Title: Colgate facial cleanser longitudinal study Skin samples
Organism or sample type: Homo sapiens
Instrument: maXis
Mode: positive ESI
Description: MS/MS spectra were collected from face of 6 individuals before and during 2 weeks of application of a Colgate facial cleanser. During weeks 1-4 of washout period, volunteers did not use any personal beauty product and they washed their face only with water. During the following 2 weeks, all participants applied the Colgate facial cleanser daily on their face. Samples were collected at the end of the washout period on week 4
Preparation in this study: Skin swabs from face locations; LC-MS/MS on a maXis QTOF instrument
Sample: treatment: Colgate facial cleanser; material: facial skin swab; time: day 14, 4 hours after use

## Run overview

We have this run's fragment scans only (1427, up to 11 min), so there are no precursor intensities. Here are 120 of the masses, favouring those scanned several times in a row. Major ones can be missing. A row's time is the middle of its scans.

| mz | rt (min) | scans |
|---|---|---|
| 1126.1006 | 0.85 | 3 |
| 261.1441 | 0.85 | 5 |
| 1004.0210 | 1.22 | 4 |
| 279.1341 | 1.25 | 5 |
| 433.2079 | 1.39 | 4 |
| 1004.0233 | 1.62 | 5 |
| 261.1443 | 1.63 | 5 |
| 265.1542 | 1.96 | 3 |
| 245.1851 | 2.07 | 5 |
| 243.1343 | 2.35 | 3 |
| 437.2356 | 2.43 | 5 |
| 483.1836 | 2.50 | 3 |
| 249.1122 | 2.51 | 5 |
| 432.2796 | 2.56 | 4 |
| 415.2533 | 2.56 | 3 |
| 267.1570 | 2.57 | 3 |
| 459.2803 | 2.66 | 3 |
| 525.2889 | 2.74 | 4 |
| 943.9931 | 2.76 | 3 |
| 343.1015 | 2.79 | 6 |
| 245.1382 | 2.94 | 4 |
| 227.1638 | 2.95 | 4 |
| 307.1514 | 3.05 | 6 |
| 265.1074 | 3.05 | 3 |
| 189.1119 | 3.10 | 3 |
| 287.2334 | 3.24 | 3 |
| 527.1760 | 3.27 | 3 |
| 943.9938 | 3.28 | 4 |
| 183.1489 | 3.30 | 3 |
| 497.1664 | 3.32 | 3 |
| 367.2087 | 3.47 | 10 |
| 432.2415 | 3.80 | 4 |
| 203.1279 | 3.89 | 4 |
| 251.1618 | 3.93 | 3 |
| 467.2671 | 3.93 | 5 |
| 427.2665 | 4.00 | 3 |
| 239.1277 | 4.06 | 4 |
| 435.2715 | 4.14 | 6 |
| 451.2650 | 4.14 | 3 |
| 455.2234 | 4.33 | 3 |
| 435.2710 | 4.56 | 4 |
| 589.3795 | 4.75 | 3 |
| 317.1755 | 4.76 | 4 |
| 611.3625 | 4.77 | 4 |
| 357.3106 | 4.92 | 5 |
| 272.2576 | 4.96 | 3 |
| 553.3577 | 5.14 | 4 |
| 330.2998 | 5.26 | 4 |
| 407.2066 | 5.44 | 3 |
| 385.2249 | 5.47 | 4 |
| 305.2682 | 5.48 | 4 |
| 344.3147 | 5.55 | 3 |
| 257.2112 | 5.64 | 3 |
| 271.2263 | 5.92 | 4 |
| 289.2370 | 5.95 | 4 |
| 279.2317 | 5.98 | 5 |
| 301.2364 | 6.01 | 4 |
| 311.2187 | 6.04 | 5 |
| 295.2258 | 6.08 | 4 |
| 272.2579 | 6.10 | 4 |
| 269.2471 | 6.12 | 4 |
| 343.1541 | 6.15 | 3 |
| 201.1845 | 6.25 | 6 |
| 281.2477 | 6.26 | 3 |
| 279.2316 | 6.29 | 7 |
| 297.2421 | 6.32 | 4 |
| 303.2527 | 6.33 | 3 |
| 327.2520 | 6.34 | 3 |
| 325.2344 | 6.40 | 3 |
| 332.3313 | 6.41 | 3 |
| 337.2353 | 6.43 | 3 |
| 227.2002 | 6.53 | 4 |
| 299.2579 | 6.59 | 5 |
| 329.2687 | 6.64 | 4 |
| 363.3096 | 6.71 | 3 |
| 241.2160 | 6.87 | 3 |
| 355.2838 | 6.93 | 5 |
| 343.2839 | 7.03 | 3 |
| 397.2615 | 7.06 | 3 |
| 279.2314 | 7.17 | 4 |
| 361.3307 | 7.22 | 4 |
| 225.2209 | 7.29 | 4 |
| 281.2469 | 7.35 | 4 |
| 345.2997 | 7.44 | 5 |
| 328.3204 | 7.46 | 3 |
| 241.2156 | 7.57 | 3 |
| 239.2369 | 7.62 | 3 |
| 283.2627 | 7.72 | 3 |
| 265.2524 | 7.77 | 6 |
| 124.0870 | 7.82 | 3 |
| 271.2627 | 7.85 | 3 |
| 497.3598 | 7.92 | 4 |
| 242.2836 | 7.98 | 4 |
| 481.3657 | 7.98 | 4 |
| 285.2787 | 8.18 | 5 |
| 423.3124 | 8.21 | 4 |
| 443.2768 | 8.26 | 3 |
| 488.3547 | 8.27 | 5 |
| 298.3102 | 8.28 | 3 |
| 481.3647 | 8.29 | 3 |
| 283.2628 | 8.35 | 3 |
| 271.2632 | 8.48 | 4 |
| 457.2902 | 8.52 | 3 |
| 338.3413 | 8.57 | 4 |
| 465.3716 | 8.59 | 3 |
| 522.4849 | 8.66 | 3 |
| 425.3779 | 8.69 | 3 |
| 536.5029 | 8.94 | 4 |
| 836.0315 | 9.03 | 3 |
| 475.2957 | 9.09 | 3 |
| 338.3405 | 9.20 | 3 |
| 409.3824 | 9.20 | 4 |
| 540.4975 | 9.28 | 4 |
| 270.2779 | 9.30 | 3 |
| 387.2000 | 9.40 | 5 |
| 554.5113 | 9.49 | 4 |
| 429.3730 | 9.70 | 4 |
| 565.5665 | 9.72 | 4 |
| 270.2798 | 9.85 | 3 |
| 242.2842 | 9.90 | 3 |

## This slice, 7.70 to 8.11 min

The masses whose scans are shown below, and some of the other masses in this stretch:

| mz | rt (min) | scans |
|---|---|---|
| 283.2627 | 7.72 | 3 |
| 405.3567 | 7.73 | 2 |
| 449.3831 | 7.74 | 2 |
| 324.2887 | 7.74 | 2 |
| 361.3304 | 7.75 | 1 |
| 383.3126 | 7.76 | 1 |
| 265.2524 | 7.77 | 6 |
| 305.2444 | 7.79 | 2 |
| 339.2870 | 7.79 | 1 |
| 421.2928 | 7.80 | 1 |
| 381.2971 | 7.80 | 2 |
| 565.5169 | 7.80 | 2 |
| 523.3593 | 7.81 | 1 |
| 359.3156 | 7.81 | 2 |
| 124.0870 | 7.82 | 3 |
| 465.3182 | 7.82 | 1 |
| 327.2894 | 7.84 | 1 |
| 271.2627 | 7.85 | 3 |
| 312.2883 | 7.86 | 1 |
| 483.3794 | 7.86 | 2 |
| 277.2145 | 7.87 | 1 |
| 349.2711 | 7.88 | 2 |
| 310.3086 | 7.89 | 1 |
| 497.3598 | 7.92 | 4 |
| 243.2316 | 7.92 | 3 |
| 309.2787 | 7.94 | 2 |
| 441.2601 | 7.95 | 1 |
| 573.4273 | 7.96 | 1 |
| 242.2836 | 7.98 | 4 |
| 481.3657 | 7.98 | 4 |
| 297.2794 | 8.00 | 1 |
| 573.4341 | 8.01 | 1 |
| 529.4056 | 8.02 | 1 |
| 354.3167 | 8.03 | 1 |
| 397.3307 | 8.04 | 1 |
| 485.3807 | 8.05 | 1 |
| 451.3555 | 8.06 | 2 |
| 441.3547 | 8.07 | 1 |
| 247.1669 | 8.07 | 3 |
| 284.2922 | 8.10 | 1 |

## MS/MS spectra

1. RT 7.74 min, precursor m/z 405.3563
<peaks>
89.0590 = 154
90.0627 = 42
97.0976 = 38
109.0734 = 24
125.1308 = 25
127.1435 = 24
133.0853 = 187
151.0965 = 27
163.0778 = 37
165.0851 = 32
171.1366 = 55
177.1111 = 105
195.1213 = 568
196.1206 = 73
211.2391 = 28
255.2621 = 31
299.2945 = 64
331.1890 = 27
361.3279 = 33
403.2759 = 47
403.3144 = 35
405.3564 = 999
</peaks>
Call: [M+H]+ of C23H48O5; a weak lead is 2-[2-[2-(2-pentadecoxyethoxy)ethoxy]ethoxy]ethanol, CCCCCCCCCCCCCCCOCCOCCOCCOCCO or something close to it. Class: Organooxygen compounds.
Peak formulas, by exact mass: m/z 151.0965 C6H15O4+ | m/z 171.1366 C10H19O2+ | m/z 195.1213 C8H19O5+ | m/z 299.2945 C19H39O2+ | m/z 361.3279 C21H45O4+ | m/z 405.3564 precursor

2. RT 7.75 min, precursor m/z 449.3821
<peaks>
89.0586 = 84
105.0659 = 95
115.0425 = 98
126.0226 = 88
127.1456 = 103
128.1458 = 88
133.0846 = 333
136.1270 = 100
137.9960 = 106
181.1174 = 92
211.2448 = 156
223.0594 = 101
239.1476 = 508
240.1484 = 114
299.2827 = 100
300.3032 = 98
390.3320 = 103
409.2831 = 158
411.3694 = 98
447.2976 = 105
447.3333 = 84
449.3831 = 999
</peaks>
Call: Ion formula C25H53O6+; adduct and structure open. This scan alone may not settle the call.

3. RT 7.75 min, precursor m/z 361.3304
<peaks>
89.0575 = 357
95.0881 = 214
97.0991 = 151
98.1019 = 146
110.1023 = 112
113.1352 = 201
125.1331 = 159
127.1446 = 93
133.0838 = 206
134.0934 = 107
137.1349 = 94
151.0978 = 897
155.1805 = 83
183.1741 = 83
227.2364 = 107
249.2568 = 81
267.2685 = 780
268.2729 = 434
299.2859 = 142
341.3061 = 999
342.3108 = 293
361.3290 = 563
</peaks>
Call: Best ion formula, uncertain: C21H45O4+. This scan alone may not settle the call.

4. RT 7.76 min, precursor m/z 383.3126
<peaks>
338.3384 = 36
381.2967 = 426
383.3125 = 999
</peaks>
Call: Best ion formula, uncertain: C23H43O4+. This scan alone may not settle the call.

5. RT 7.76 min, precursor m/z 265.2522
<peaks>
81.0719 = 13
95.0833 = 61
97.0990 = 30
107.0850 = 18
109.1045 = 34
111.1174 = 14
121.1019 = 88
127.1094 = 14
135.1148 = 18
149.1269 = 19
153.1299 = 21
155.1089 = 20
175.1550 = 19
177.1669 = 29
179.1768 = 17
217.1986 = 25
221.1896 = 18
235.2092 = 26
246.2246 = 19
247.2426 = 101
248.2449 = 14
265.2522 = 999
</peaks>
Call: Ion formula C18H33O+; adduct and structure open.

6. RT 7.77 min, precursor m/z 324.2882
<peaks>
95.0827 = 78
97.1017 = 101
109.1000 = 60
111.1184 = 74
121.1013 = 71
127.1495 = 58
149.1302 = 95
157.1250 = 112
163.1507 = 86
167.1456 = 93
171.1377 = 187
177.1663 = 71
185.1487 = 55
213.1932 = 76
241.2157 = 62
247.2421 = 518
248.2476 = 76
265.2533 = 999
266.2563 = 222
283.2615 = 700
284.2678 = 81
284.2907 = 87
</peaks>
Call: Best ion formula, uncertain: C20H38NO2+.
Peak formulas, by exact mass: m/z 97.1017 C7H13+ | m/z 109.1000 C8H13+ | m/z 121.1013 C9H13+ | m/z 171.1377 C10H19O2+ | m/z 241.2157 C15H29O2+ | m/z 247.2421 C18H31+ | m/z 265.2533 C18H33O+ | m/z 283.2615 C18H35O2+

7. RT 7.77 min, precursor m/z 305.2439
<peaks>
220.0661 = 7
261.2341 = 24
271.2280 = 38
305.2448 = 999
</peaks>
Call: Ion formula C18H34NaO2+; adduct and structure open. Another ion of the same compound would help confirm this.

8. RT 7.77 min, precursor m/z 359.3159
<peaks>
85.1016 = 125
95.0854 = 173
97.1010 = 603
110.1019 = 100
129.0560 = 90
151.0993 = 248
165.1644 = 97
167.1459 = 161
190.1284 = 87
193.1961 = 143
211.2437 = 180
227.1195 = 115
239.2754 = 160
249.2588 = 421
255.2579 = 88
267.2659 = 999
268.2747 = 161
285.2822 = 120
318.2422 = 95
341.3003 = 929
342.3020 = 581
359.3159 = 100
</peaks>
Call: Likely formula C21H42O4 ([M+H]+, ion C21H43O4+).
Peak formulas, by exact mass: m/z 85.1016 C6H13+ | m/z 95.0854 C7H11+ | m/z 97.1010 C7H13+ | m/z 165.1644 C12H21+ | m/z 193.1961 C14H25+ | m/z 249.2588 C18H33+ | m/z 267.2659 C18H35O+ | m/z 359.3159 precursor

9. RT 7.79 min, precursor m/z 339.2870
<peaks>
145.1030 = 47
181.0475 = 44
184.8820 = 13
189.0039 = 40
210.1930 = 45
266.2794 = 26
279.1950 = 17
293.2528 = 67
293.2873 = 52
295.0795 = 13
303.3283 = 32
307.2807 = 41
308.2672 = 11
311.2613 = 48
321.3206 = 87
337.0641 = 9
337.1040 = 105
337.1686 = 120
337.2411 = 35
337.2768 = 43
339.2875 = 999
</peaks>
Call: Best ion formula, uncertain: C21H39O3+. This scan alone may not settle the call.

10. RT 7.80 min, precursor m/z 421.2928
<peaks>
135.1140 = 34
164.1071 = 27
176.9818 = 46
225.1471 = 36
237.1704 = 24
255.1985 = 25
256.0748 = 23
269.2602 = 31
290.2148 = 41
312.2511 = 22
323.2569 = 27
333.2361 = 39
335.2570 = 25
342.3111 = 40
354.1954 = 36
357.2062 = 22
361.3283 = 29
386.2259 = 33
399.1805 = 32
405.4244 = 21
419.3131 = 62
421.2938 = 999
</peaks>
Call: Best ion formula, uncertain: C23H42NaO5+. Another ion of the same compound would help confirm this.

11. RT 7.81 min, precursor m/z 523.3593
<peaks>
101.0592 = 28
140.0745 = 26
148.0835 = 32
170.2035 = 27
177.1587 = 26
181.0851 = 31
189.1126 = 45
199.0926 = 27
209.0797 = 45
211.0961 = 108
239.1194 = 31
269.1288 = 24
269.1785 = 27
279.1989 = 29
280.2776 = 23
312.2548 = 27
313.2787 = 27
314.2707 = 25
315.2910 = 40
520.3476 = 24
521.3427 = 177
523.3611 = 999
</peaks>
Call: Ion formula C28H52NaO7+; adduct and structure open. This scan alone may not settle the call.

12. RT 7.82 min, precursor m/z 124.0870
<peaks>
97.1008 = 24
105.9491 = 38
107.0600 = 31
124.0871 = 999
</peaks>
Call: Ion formula C6H10N3+; adduct and structure open. This scan alone may not settle the call.

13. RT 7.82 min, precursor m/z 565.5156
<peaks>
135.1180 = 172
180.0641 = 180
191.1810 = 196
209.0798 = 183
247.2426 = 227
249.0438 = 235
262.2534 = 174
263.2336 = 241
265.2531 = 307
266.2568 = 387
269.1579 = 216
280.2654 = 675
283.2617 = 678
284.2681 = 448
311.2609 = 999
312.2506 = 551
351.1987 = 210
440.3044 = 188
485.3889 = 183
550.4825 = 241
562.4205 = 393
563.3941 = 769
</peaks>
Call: Ion formula C36H69O4+; adduct and structure open. This scan alone may not settle the call. Much of the strong signal is not assigned to this ion.

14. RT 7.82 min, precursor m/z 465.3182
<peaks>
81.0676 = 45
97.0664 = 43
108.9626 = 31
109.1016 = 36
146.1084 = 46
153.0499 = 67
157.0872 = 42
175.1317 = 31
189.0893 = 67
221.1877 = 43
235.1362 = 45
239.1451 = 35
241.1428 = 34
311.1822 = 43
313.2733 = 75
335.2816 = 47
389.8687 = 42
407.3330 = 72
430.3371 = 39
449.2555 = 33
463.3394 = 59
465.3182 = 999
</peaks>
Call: Small ions: 109.1016 C8H13+.

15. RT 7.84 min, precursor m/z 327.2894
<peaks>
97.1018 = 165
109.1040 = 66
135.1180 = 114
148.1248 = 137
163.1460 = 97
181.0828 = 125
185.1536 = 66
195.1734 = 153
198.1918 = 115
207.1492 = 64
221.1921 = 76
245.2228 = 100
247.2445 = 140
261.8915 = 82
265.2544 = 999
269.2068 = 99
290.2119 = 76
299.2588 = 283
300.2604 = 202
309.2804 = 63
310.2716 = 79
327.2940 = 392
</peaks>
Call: Likely formula C20H38O3 ([M+H]+, ion C20H39O3+).

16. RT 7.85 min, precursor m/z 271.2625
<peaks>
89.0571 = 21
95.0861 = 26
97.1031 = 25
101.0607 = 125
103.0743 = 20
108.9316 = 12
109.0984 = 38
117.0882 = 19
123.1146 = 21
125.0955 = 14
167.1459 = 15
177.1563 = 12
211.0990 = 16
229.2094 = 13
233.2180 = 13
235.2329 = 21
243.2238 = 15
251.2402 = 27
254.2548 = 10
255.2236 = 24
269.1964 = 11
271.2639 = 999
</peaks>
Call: Likely formula C17H34O2 ([M+H]+, ion C17H35O2+).

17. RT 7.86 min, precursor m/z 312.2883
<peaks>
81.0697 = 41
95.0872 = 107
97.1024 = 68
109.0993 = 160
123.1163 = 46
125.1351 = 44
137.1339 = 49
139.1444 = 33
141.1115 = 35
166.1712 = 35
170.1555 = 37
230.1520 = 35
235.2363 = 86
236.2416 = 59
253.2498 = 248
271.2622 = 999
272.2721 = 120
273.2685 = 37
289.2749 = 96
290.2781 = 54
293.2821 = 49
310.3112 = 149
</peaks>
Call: Ion formula C19H38NO2+; adduct and structure open. This scan alone may not settle the call.
Peak formulas, by exact mass: m/z 81.0697 C6H9+ | m/z 123.1163 C9H15+ | m/z 253.2498 C17H33O+ | m/z 271.2622 C17H35O2+

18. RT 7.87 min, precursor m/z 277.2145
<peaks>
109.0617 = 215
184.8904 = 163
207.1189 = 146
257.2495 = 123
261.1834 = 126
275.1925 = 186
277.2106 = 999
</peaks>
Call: Ion formula C16H30NaO2+; adduct and structure open. Another ion of the same compound would help confirm this.

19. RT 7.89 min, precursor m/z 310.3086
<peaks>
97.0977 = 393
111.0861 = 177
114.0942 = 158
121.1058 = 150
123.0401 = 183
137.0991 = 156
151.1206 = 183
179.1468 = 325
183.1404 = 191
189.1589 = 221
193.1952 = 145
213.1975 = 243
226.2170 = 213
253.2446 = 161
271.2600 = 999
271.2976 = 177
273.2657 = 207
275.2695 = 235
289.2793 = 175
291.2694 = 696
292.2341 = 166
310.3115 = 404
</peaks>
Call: Best ion formula, uncertain: C20H40NO+. This scan alone may not settle the call. Much of the strong signal is not assigned to this ion.

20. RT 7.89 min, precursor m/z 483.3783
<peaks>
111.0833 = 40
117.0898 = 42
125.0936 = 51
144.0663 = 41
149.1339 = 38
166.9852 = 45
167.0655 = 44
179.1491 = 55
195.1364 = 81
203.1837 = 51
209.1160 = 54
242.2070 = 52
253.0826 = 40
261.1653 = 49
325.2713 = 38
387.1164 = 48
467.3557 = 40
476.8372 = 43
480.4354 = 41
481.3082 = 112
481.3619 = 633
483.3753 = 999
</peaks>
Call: Best ion formula, uncertain: C30H52NaO3+. This scan alone may not settle the call.

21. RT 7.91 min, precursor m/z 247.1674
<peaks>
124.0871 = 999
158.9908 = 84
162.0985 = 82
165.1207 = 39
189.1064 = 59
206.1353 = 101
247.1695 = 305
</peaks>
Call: Ion formula C12H19N6+; adduct and structure open. This scan alone may not settle the call.
Peak formulas, by exact mass: m/z 124.0871 C6H10N3+

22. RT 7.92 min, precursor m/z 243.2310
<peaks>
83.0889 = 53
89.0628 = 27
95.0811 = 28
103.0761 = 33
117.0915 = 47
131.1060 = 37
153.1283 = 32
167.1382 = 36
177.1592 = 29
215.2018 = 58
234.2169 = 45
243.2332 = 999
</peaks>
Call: Likely formula C15H30O2 ([M+H]+, ion C15H31O2+).

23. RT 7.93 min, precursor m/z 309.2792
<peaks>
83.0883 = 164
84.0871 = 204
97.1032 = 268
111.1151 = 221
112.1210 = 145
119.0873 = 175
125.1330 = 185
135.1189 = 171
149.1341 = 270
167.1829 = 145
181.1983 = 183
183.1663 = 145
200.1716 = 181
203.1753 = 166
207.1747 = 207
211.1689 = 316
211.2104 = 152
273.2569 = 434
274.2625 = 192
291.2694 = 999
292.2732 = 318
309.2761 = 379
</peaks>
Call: Ion formula C20H37O2+; adduct and structure open. Much of the strong signal is not assigned to this ion.

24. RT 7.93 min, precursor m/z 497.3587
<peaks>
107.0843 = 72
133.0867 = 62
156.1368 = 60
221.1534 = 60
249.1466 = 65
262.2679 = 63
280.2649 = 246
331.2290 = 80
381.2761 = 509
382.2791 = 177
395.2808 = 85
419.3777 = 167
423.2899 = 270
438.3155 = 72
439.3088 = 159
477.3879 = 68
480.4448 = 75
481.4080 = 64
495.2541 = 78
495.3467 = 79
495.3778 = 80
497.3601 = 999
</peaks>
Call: Best ion formula, uncertain: C30H50NaO4+.

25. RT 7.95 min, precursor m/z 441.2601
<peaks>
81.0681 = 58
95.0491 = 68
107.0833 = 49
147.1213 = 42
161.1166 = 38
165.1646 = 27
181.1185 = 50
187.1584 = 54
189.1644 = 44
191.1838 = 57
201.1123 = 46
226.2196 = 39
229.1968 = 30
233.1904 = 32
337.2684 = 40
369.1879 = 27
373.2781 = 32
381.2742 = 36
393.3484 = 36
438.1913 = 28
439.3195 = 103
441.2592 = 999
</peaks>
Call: Best ion formula, uncertain: C27H37O5+. This scan alone may not settle the call.

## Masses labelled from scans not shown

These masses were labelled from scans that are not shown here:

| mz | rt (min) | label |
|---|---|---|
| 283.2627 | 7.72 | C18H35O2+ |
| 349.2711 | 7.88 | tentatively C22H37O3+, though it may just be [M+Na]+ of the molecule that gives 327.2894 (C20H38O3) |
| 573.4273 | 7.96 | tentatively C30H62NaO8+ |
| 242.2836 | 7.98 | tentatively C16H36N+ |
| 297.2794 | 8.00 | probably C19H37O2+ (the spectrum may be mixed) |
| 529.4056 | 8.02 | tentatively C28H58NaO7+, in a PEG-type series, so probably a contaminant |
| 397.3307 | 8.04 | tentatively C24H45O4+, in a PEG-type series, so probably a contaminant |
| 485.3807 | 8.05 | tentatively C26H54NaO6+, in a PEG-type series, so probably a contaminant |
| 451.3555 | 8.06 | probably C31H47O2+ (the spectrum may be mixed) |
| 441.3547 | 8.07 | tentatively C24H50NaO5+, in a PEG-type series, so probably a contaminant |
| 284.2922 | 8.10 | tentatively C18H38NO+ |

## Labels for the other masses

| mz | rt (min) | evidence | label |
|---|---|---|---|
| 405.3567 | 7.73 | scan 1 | tentatively 2-[2-[2-(2-pentadecoxyethoxy)ethoxy]ethoxy]ethanol or an isomer, C23H48O5 [M+H]+, usually a lab contaminant |
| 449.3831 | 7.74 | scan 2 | probably C25H53O6+, in a PEG-type series, so probably a contaminant |
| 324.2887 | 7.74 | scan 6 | tentatively C20H38NO2+ |
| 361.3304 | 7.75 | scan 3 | tentatively C21H45O4+, in a PEG-type series, so probably a contaminant |
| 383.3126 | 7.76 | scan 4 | tentatively C23H43O4+ |
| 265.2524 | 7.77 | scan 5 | probably C18H33O+ |
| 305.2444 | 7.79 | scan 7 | probably C18H34NaO2+ |
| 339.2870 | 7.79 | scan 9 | tentatively C21H39O3+ |
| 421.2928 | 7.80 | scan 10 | tentatively C23H42NaO5+ |
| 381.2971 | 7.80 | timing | probably [M+Na]+ of the molecule that gives 359.3156 (C21H42O4) |
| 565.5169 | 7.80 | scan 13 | probably C36H69O4+ (the spectrum may be mixed) |
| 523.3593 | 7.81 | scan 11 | probably C28H52NaO7+ |
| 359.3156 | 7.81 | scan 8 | probably C21H42O4 [M+H]+ |
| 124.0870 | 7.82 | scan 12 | probably C6H10N3+ |
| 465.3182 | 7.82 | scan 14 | unlabelled |
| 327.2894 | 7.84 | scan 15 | probably C20H38O3 [M+H]+ |
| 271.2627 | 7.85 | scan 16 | probably C17H34O2 [M+H]+ |
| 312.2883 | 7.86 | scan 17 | probably C19H38NO2+ |
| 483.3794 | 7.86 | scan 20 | tentatively C30H52NaO3+ |
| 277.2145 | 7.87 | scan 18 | probably C16H30NaO2+ |
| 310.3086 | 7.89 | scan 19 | tentatively C20H40NO+ (the spectrum may be mixed) |
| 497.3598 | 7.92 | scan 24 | tentatively C30H50NaO4+ |
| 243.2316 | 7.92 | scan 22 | probably C15H30O2 [M+H]+ |
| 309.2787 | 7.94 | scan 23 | probably C20H37O2+ (the spectrum may be mixed) |
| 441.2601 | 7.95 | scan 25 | tentatively C27H37O5+ |
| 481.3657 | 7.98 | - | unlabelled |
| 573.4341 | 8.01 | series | probably an ethoxylated polymer, in a series 44.026 Da apart in neutral mass |
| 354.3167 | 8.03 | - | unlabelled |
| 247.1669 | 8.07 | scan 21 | probably C12H19N6+ |

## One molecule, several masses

- At 7.81 min, 2 masses probably come from one molecule, C21H42O4: 359.3156 [M+H]+ and 381.2971 [M+Na]+.